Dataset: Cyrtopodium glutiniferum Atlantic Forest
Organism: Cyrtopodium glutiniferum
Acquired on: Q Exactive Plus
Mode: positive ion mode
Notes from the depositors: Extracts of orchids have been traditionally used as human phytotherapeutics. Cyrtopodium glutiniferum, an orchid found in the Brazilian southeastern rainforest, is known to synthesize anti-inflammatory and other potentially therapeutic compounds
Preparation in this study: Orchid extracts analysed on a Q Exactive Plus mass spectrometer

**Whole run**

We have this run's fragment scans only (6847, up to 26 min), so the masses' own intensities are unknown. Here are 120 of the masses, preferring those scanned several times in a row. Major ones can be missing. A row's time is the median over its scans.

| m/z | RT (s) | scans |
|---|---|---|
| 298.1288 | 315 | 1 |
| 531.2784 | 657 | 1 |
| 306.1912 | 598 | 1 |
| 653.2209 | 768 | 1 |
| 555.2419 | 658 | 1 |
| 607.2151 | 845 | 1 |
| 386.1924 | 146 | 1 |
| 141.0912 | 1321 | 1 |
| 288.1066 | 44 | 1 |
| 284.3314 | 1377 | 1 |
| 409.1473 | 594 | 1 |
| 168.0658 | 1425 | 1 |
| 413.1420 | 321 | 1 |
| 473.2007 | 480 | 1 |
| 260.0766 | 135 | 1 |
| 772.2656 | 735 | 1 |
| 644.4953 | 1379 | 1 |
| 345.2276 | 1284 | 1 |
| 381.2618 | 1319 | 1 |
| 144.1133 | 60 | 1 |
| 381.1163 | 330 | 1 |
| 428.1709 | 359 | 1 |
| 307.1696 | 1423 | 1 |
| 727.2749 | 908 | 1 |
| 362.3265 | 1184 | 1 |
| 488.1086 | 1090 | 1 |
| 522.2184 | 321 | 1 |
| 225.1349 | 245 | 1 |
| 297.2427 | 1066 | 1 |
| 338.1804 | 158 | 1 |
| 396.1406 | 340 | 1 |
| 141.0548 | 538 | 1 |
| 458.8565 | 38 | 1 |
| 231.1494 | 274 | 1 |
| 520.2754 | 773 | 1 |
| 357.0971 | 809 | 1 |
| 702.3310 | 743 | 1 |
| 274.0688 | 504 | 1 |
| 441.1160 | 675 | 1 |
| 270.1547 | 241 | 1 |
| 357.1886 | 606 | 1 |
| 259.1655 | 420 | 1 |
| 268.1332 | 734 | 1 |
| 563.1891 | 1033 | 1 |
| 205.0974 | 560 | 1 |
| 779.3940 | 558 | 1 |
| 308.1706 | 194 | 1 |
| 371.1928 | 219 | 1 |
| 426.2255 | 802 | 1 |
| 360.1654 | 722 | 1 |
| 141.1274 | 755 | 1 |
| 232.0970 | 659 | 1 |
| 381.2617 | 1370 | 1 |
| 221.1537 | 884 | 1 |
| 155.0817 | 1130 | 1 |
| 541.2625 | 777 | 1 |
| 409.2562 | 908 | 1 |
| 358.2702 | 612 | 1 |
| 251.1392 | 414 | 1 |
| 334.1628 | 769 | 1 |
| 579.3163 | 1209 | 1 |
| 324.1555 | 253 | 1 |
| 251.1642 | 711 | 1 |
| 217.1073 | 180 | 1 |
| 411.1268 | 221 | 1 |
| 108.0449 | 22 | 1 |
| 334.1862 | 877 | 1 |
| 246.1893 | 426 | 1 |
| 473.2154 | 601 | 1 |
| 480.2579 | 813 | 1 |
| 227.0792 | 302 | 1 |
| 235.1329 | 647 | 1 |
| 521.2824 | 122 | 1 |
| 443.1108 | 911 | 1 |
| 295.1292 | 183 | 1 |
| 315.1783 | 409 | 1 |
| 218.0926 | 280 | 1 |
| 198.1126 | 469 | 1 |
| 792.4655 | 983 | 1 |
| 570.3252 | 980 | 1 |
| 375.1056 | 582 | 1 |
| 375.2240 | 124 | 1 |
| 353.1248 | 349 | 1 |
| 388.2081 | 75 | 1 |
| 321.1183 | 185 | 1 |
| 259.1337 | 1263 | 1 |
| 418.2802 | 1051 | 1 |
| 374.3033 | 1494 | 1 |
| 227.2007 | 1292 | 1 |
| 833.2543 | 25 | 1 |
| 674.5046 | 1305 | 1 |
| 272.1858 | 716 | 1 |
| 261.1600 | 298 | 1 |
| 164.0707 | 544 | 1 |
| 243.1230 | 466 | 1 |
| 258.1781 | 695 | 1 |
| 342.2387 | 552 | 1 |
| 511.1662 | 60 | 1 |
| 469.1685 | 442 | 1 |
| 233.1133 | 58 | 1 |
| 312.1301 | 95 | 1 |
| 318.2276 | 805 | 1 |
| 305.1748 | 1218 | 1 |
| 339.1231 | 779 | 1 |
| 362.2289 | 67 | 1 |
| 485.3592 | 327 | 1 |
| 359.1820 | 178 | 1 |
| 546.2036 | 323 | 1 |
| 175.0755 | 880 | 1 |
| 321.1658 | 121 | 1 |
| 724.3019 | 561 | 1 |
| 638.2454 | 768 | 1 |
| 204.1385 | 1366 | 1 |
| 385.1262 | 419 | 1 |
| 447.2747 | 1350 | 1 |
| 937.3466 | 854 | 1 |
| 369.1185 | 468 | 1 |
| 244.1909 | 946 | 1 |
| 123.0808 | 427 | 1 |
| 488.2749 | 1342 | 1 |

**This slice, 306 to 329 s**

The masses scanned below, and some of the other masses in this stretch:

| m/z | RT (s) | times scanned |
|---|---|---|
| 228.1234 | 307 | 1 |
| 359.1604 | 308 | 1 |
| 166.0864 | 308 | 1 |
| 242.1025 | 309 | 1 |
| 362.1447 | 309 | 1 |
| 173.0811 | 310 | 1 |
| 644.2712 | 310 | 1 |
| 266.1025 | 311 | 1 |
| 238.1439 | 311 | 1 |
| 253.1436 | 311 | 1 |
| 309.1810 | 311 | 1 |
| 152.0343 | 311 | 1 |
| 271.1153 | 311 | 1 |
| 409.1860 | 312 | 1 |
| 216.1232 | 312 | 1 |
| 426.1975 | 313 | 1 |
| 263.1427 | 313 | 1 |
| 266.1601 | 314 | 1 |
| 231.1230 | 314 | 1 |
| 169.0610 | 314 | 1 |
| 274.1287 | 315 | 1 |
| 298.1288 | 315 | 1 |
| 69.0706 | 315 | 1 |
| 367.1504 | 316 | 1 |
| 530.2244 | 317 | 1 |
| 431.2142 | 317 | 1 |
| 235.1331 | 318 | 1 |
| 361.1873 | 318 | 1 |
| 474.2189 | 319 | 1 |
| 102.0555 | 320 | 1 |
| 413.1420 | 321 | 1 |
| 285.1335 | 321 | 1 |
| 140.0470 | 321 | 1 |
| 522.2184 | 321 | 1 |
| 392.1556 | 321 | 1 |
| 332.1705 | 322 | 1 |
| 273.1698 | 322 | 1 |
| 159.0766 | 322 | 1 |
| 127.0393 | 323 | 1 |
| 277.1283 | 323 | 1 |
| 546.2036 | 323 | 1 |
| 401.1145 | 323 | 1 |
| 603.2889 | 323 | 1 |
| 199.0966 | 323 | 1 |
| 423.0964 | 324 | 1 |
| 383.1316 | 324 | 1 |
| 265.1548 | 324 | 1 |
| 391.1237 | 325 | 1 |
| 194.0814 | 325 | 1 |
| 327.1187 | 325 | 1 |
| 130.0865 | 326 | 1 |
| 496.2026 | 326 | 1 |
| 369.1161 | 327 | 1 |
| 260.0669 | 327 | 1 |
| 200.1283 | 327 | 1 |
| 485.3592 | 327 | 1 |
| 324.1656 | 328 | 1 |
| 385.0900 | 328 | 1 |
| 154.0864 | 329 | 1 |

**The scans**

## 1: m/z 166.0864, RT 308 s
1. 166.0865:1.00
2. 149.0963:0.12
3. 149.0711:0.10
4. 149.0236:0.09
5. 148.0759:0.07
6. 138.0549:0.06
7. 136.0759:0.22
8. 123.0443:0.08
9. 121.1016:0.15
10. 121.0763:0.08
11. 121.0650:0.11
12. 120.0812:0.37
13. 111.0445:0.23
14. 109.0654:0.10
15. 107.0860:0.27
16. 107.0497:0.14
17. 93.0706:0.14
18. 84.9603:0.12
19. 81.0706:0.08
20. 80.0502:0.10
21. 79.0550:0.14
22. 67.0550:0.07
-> Ion formula C9H12NO2+; adduct and structure open. Confidence 1.00.
Peaks:
  67.0550 C5H7+
  79.0550 C6H7+
  80.0502 C5H6N+
  81.0706 C6H9+
  93.0706 C7H9+
  107.0497 C7H7O+
  107.0860 C8H11+
  109.0654 C7H9O+
  111.0445 C6H7O2+
  120.0812 C8H10N+
  121.0650 C8H9O+
  123.0443 C7H7O2+
  136.0759 C8H10NO+
  138.0549 C7H8NO2+
  148.0759 C9H10NO+
  166.0865 C9H12NO2+ precursor

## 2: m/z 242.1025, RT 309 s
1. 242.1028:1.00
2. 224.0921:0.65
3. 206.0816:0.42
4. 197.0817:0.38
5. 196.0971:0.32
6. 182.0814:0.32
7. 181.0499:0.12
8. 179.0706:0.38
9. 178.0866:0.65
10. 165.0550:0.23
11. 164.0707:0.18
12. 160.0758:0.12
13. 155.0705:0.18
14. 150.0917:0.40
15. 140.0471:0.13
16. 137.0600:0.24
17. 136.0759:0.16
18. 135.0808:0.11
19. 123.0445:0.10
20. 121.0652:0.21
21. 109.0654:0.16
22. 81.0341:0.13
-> Likely formula C11H15NO5 ([M+H]+, ion C11H16NO5+). Confidence 0.84.
Peaks:
  81.0341 C5H5O+
  109.0654 C7H9O+
  121.0652 C8H9O+
  123.0445 C7H7O2+
  135.0808 C9H11O+
  136.0759 C8H10NO+
  137.0600 C8H9O2+
  140.0471 C7H8O3+•
  150.0917 C9H12NO+
  155.0705 C8H11O3+
  160.0758 C10H10NO+
  164.0707 C9H10NO2+
  165.0550 C9H9O3+
  178.0866 C10H12NO2+
  179.0706 C10H11O3+
  181.0499 C9H9O4+
  182.0814 C9H12NO3+
  196.0971 C10H14NO3+
  197.0817 C10H13O4+
  206.0816 C11H12NO3+
  224.0921 C11H14NO4+
  242.1028 C11H16NO5+ precursor

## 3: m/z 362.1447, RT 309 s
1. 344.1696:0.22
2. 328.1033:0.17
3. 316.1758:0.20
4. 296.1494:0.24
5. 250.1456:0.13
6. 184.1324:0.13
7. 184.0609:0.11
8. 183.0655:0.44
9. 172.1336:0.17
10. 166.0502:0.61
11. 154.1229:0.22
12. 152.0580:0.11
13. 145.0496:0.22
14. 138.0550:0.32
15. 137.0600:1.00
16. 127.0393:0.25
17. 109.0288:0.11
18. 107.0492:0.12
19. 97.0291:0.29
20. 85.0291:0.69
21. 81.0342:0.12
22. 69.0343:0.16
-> Ion formula C15H24NO9+; adduct and structure open. Confidence 1.00.
Peaks:
  69.0343 C4H5O+
  81.0342 C5H5O+
  85.0291 C4H5O2+
  97.0291 C5H5O2+
  107.0492 C7H7O+
  109.0288 C6H5O2+
  127.0393 C6H7O3+
  137.0600 C8H9O2+
  145.0496 C6H9O4+
  154.1229 C9H16NO+
  166.0502 C8H8NO3+
  172.1336 C9H18NO2+
  183.0655 C9H11O4+
  184.0609 C8H10NO4+
  250.1456 C14H20NO3+
  328.1033 C14H18NO8+

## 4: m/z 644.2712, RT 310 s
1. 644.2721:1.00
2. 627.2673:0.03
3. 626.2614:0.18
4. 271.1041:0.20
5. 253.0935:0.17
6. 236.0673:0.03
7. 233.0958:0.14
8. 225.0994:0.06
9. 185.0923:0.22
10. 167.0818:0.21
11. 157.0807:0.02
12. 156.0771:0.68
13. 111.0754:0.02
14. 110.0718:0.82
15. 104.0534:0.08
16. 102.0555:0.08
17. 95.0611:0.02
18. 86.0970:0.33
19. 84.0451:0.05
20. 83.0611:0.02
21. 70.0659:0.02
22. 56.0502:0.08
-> Likely formula C26H41N7O10S ([M+H]+, ion C26H42N7O10S+). Confidence 0.99. Class: Carboxylic acids and derivatives.
Peaks:
  56.0502 C3H6N+
  84.0451 C4H6NO+
  86.0970 C5H12N+
  102.0555 C4H8NO2+
  104.0534 C4H10NS+
  110.0718 C5H8N3+
  156.0771 C6H10N3O2+
  167.0818 C8H11N2O2+
  185.0923 C8H13N2O3+
  225.0994 C9H13N4O3+
  626.2614 C26H40N7O9S+
  644.2721 C26H42N7O10S+ precursor

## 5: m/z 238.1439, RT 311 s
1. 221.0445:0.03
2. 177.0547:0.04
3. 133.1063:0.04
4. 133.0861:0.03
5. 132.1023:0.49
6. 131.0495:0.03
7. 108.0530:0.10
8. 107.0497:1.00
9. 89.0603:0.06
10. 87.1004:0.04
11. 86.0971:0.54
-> Likely formula C13H19NO3 ([M+H]+, ion C13H20NO3+). Confidence 0.99. Class: Carboxylic acids and derivatives.
Peaks:
  86.0971 C5H12N+
  107.0497 C7H7O+
  132.1023 C6H14NO2+

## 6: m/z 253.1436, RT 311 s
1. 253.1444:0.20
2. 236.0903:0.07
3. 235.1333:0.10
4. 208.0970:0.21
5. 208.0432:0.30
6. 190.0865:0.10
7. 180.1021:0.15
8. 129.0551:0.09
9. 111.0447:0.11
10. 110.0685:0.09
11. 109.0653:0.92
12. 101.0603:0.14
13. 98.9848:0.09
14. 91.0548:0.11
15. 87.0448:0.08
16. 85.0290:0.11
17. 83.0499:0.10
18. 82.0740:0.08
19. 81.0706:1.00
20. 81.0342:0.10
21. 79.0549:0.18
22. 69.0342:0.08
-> Ion formula C14H21O4+; adduct and structure open. Confidence 1.00.
Peaks:
  69.0342 C4H5O+
  79.0549 C6H7+
  81.0342 C5H5O+
  81.0706 C6H9+
  83.0499 C5H7O+
  85.0290 C4H5O2+
  87.0448 C4H7O2+
  91.0548 C7H7+
  101.0603 C5H9O2+
  109.0653 C7H9O+
  111.0447 C6H7O2+
  129.0551 C6H9O3+
  235.1333 C14H19O3+
  253.1444 C14H21O4+ precursor

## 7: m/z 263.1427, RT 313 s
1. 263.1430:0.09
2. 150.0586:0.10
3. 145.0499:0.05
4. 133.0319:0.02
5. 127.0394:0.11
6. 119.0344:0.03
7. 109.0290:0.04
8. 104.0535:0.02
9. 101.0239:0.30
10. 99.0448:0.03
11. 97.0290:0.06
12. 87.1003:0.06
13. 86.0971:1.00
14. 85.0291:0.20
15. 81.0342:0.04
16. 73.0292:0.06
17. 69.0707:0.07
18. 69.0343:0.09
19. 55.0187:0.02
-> Likely formula C11H22N2O3S ([M+H]+, ion C11H23N2O3S+). Confidence 0.88. Class: Carboxylic acids and derivatives.
Peaks:
  69.0343 C4H5O+
  69.0707 C5H9+
  73.0292 C3H5O2+
  81.0342 C5H5O+
  85.0291 C4H5O2+
  86.0971 C5H12N+
  97.0290 C5H5O2+
  101.0239 C4H5O3+
  127.0394 C6H7O3+
  150.0586 C5H12NO2S+
  263.1430 C11H23N2O3S+ precursor

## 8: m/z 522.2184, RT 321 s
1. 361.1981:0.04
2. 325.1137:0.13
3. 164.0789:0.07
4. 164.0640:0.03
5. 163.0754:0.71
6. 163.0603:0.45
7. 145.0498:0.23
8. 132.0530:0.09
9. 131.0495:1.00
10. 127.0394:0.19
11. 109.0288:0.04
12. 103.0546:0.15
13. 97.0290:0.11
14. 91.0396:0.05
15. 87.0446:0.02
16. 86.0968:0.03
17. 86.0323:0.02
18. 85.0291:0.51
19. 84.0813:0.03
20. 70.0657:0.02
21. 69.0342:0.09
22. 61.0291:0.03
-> [M+NH4]+ of C22H32O13; a weak lead is COc1cc(C=CCO)ccc1OC1OC(COC2OC(CO)C(O)C(O)C2O)C(O)C(O)C1O or something close to it. Confidence 0.52.
Peaks:
  69.0342 C4H5O+
  85.0291 C4H5O2+
  91.0396 C3H7O3+
  97.0290 C5H5O2+
  103.0546 C8H7+
  127.0394 C6H7O3+
  131.0495 C9H7O+
  145.0498 C6H9O4+
  163.0603 C6H11O5+
  163.0754 C10H11O2+
  325.1137 C12H21O10+

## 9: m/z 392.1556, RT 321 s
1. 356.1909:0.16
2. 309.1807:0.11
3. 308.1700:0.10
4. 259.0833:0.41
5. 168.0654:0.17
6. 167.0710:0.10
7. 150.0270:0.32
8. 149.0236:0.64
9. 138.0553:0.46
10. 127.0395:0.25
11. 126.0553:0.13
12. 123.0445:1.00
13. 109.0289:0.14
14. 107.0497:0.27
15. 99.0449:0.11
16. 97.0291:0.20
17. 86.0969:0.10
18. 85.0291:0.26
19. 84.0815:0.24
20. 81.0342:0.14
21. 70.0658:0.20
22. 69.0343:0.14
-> Ion formula probably C16H26NO10+. Confidence 0.79.
Peaks:
  69.0343 C4H5O+
  81.0342 C5H5O+
  85.0291 C4H5O2+
  97.0291 C5H5O2+
  99.0449 C5H7O2+
  107.0497 C7H7O+
  109.0289 C6H5O2+
  123.0445 C7H7O2+
  127.0395 C6H7O3+
  149.0236 C8H5O3+
  167.0710 C9H11O3+
  168.0654 C8H10NO3+
  259.0833 C11H15O7+

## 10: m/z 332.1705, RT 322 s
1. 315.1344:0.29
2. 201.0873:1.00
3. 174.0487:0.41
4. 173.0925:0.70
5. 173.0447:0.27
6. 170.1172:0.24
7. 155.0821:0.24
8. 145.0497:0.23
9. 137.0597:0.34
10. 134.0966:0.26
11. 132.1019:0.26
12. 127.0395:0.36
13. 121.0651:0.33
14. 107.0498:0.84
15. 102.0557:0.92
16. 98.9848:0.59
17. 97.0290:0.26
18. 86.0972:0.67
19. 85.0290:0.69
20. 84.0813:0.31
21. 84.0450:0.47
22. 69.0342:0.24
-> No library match. No confident formula. Neutral losses: C6H10O5 to 170.1172. Small ions: 173.0925 C7H13N2O3+, 155.0821 C7H11N2O2+, 134.0966 C9H12N+, 127.0395 C6H7O3+, 121.0651 C8H9O+, 107.0498 C7H7O+, 102.0557 C4H8NO2+, 97.0290 C5H5O2+, 86.0972 C5H12N+, 85.0290 C4H5O2+, 84.0813 C5H10N+, 84.0450 C4H6NO+, 69.0342 C4H5O+.

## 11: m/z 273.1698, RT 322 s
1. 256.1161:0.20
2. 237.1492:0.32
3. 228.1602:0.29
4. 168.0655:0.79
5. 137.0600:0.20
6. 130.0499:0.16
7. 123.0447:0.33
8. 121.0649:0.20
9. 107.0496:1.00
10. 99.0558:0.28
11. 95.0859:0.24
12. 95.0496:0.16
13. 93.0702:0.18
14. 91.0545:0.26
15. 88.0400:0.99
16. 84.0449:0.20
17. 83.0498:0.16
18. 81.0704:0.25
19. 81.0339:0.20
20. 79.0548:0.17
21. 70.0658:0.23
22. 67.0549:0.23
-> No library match. No confident formula. Neutral losses: 2 H2O to 237.1492. Small ions: 99.0558 C4H7N2O+, 95.0859 C7H11+, 95.0496 C6H7O+, 93.0702 C7H9+, 84.0449 C4H6NO+, 83.0498 C5H7O+, 81.0704 C6H9+, 81.0339 C5H5O+, 79.0548 C6H7+, 70.0658 C4H8N+, 67.0549 C5H7+.

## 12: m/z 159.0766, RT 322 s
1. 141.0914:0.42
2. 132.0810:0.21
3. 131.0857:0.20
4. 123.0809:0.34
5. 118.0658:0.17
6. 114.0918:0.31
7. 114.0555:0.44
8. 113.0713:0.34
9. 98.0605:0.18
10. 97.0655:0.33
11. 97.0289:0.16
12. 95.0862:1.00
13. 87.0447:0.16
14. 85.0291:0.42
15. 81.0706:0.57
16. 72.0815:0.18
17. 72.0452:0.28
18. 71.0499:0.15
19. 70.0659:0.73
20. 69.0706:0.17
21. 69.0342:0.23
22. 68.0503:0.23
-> Likely formula C6H10N2O3 ([M+H]+, ion C6H11N2O3+). Confidence 0.78.
Peaks:
  68.0503 C4H6N+
  69.0342 C4H5O+
  69.0706 C5H9+
  70.0659 C4H8N+
  71.0499 C4H7O+
  72.0452 C3H6NO+
  72.0815 C4H10N+
  85.0291 C4H5O2+
  87.0447 C4H7O2+
  97.0289 C5H5O2+
  98.0605 C5H8NO+
  113.0713 C5H9N2O+
  114.0555 C5H8NO2+

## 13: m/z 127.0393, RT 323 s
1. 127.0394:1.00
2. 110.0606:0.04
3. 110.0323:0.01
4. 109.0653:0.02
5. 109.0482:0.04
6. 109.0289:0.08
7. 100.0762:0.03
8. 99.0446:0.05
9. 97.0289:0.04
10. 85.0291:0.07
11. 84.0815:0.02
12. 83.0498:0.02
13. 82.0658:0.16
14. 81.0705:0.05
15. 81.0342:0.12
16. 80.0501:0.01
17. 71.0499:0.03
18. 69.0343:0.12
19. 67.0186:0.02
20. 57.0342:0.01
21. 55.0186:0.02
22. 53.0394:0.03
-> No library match. No confident formula. Neutral losses: H2O to 109.0289, CO to 99.0446, C2H2O to 85.0291, CH2O2 to 81.0342. Small ions: 109.0289 C6H5O2+, 99.0446 C5H7O2+, 97.0289 C5H5O2+, 85.0291 C4H5O2+, 83.0498 C5H7O+, 81.0342 C5H5O+, 69.0343 C4H5O+, 67.0186 C4H3O+.

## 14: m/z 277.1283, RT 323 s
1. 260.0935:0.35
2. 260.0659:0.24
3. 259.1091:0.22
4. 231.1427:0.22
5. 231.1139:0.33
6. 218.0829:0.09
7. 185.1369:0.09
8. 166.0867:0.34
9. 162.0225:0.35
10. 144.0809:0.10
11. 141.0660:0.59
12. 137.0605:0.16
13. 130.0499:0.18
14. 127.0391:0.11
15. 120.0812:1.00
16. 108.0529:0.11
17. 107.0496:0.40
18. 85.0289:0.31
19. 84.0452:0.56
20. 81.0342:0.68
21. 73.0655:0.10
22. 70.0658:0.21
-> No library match. No confident formula. Small ions: 141.0660 C6H9N2O2+, 137.0605 C8H9O2+, 127.0391 C6H7O3+, 120.0812 C8H10N+, 85.0289 C4H5O2+, 84.0452 C4H6NO+, 81.0342 C5H5O+, 73.0655 C4H9O+, 70.0658 C4H8N+.

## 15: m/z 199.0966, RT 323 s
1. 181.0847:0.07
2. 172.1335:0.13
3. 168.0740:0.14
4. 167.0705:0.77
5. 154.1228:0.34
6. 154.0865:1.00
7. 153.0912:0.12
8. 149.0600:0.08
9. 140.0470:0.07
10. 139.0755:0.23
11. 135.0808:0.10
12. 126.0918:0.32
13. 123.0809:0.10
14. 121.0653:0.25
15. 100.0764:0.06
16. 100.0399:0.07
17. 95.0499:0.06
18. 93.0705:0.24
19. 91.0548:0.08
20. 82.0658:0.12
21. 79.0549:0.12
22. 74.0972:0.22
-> Likely formula C10H14O4 ([M+H]+, ion C10H15O4+). Some main peaks are unassigned, so the spectrum may be mixed.

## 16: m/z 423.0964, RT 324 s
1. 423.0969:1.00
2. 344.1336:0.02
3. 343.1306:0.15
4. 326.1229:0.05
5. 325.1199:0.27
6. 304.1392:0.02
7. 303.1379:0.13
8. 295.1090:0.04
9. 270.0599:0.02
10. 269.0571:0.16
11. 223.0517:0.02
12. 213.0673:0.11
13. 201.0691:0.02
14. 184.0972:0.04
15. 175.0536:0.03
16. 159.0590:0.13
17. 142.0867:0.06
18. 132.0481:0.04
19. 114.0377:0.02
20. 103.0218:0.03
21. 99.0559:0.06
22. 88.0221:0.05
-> [M+Na]+ of C13H25N2O8PS, probably S-acetylphosphopantotheine, CC(=O)SCCNC(=O)CCNC(=O)C(O)C(C)(C)COP(=O)(O)O. Confidence 0.71.
Candidates for C13H25N2O8PS [M+Na]+, with the chance of each:
  S-acetylphosphopantotheine, CC(=O)SCCNC(=O)CCNC(=O)C(O)C(C)(C)COP(=O)(O)O: 71%
  other: 29%
Peaks:
  88.0221 C3H6NS+
  99.0559 C4H7N2O+
  103.0218 C4H7OS+ (piece *CCSC(C)=O)
  114.0377 C5H8NS+
  132.0481 C5H10NOS+
  142.0867 C7H12NO2+
  159.0590 C6H11N2OS+
  184.0972 C9H14NO3+
  201.0691 C9H14O3P+
  269.0571 C9H14N2NaO4S+
  295.1090 C12H20N2NaO3S+
  325.1199 C13H22N2NaO4S+
  343.1306 C13H24N2NaO5S+
  423.0969 C13H25N2NaO8PS+ precursor

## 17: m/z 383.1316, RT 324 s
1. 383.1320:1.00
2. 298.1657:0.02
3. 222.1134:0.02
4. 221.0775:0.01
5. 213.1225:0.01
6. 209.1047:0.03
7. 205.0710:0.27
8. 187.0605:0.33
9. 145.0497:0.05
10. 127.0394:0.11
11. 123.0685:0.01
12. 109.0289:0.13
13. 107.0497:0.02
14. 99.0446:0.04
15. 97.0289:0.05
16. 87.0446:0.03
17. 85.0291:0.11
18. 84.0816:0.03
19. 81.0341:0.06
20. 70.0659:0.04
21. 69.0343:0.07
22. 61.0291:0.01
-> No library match. No confident formula. Small ions: 127.0394 C6H7O3+, 109.0289 C6H5O2+, 107.0497 C7H7O+, 99.0446 C5H7O2+, 97.0289 C5H5O2+, 87.0446 C4H7O2+, 85.0291 C4H5O2+, 84.0816 C5H10N+, 81.0341 C5H5O+.

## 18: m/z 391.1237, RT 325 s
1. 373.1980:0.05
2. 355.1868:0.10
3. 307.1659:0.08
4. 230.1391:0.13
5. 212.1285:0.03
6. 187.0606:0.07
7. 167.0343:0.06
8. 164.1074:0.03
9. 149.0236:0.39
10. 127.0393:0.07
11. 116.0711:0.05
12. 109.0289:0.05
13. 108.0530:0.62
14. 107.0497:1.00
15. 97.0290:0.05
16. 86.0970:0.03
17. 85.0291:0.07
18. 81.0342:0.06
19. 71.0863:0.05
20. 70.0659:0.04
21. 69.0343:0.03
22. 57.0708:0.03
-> Ion formula probably C16H23O11+. A better scan would help confirm this. Confidence 0.89.
Peaks:
  71.0863 C5H11+
  81.0342 C5H5O+
  85.0291 C4H5O2+
  97.0290 C5H5O2+
  107.0497 C7H7O+
  109.0289 C6H5O2+
  127.0393 C6H7O3+
  149.0236 C8H5O3+
  167.0343 C8H7O4+
  187.0606 C8H11O5+

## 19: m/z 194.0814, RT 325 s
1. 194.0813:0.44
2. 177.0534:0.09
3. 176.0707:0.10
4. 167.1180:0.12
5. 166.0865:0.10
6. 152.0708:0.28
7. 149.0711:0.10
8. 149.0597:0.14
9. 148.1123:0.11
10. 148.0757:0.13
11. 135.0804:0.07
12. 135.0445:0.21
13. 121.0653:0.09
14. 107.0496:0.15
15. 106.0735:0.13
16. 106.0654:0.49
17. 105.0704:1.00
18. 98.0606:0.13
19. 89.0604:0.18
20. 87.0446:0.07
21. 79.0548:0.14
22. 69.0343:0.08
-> Ion formula C10H12NO3+; adduct and structure open. Confidence 1.00.
Peaks:
  69.0343 C4H5O+
  79.0548 C6H7+
  87.0446 C4H7O2+
  89.0604 C4H9O2+
  98.0606 C5H8NO+
  105.0704 C8H9+
  106.0654 C7H8N+
  107.0496 C7H7O+
  121.0653 C8H9O+
  135.0445 C8H7O2+
  135.0804 C9H11O+
  148.0757 C9H10NO+
  149.0597 C9H9O2+
  152.0708 C8H10NO2+
  166.0865 C9H12NO2+
  176.0707 C10H10NO2+
  194.0813 C10H12NO3+ precursor

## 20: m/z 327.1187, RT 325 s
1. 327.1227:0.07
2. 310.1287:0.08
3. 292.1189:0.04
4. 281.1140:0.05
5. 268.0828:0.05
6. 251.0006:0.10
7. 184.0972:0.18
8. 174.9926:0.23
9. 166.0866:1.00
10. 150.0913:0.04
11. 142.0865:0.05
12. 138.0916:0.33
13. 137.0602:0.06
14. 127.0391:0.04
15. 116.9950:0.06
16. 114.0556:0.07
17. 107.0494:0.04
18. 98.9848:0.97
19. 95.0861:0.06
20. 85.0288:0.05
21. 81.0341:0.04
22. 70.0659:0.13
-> Ion formula probably C14H19N2O7+. The call may need more than this one scan. Confidence 0.60.
Peaks:
  70.0659 C4H8N+
  85.0288 C4H5O2+
  95.0861 C7H11+
  114.0556 C5H8NO2+
  127.0391 C6H7O3+
  137.0602 C8H9O2+
  138.0916 C8H12NO+
  142.0865 C7H12NO2+
  150.0913 C9H12NO+
  166.0866 C9H12NO2+
  184.0972 C9H14NO3+
  268.0828 C12H14NO6+
  281.1140 C13H17N2O5+
  327.1227 C14H19N2O7+ precursor

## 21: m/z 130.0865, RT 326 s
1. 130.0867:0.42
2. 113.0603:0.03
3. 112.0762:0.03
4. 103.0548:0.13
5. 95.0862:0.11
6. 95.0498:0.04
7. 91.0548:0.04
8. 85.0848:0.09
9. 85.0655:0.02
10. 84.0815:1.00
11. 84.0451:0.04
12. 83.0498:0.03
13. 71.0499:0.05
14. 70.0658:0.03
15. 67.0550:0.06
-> Likely formula C6H11NO2 ([M+H]+, ion C6H12NO2+). Confidence 0.90.
Peaks:
  67.0550 C5H7+
  71.0499 C4H7O+
  84.0451 C4H6NO+
  84.0815 C5H10N+
  130.0867 C6H12NO2+ precursor

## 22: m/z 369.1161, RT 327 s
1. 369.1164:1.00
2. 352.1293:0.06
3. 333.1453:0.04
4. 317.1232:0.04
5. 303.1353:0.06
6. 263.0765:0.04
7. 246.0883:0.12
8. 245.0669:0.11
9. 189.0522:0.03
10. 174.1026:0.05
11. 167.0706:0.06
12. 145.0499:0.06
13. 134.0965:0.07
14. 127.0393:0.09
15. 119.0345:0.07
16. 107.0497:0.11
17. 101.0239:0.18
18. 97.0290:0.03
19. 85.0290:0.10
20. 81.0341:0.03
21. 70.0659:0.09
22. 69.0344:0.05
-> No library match. No confident formula. Neutral losses: C6H12O6 to 189.0522. Small ions: 145.0499 C6H9O4+, 134.0965 C9H12N+, 127.0393 C6H7O3+, 119.0345 C4H7O4+, 107.0497 C7H7O+, 101.0239 C4H5O3+, 97.0290 C5H5O2+, 85.0290 C4H5O2+, 81.0341 C5H5O+, 70.0659 C4H8N+.

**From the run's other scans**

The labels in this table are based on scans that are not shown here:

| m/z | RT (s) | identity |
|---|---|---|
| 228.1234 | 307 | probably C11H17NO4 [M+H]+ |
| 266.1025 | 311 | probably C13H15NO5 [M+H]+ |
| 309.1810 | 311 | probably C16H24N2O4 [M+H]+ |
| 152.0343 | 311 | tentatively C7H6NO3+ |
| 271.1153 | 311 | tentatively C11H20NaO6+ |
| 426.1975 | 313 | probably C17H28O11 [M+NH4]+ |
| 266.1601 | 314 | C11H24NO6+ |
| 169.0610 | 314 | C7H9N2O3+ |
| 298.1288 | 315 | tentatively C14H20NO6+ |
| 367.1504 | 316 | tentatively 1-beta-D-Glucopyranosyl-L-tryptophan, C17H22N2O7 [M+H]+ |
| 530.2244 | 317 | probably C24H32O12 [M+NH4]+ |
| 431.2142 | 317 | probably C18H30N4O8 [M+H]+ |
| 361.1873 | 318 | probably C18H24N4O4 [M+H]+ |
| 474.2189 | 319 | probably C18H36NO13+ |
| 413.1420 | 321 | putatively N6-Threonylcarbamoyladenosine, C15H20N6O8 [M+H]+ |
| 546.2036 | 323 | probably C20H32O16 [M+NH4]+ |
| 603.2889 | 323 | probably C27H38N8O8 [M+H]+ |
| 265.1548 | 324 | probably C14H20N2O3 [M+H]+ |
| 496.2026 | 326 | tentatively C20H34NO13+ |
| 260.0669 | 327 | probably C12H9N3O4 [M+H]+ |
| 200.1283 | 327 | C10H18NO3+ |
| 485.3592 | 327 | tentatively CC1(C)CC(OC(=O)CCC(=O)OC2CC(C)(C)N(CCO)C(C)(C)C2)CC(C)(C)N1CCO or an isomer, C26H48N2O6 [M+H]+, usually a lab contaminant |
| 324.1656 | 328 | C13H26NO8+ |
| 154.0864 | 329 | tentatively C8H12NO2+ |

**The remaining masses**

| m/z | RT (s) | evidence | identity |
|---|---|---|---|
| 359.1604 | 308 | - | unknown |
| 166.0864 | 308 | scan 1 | C9H12NO2+ |
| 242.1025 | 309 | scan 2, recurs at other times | probably C11H15NO5 [M+H]+ (perhaps background, or a peak's tail) |
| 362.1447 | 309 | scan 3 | C15H24NO9+ |
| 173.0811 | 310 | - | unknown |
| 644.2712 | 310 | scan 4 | probably C26H41N7O10S [M+H]+ |
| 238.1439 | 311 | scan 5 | probably C13H19NO3 [M+H]+ |
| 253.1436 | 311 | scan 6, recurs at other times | C14H21O4+ (perhaps background, or a peak's tail) |
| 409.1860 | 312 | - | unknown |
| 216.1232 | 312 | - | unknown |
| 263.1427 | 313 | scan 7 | probably C11H22N2O3S [M+H]+ |
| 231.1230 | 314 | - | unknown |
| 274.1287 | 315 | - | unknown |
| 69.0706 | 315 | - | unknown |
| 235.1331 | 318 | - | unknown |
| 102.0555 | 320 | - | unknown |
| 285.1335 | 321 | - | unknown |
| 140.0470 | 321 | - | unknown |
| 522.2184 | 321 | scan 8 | tentatively COc1cc(C=CCO)ccc1OC1OC(COC2OC(CO)C(O)C(O)C2O)C(O)C(O)C1O or an isomer, C22H32O13 [M+NH4]+ |
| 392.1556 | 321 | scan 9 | tentatively C16H26NO10+ |
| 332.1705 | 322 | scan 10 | unknown |
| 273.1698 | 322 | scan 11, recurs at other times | unknown (perhaps background, or a peak's tail) |
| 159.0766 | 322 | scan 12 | probably C6H10N2O3 [M+H]+ |
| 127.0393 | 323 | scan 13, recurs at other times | unknown (perhaps background, or a peak's tail) |
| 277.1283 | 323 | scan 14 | unknown |
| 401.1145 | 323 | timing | probably [M+H]+ of the molecule that gives 423.0964 (likely S-acetylphosphopantotheine) |
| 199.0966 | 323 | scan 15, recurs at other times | probably C10H14O4 [M+H]+ (the spectrum may be mixed) (perhaps background, or a peak's tail) |
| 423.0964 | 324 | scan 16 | likely S-acetylphosphopantotheine, C13H25N2O8PS [M+Na]+ |
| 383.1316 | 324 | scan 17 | unknown |
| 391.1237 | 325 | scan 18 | tentatively C16H23O11+ |
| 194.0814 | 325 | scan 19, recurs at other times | C10H12NO3+ (perhaps background, or a peak's tail) |
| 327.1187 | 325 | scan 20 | tentatively C14H19N2O7+ |
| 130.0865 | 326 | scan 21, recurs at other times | probably C6H11NO2 [M+H]+ (perhaps background, or a peak's tail) |
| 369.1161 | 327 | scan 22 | unknown |
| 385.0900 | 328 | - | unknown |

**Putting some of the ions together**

- At 324 s, 2 masses probably come from one molecule, likely S-acetylphosphopantotheine (C13H25N2O8PS): 423.0964 [M+Na]+ and 401.1145 [M+H]+.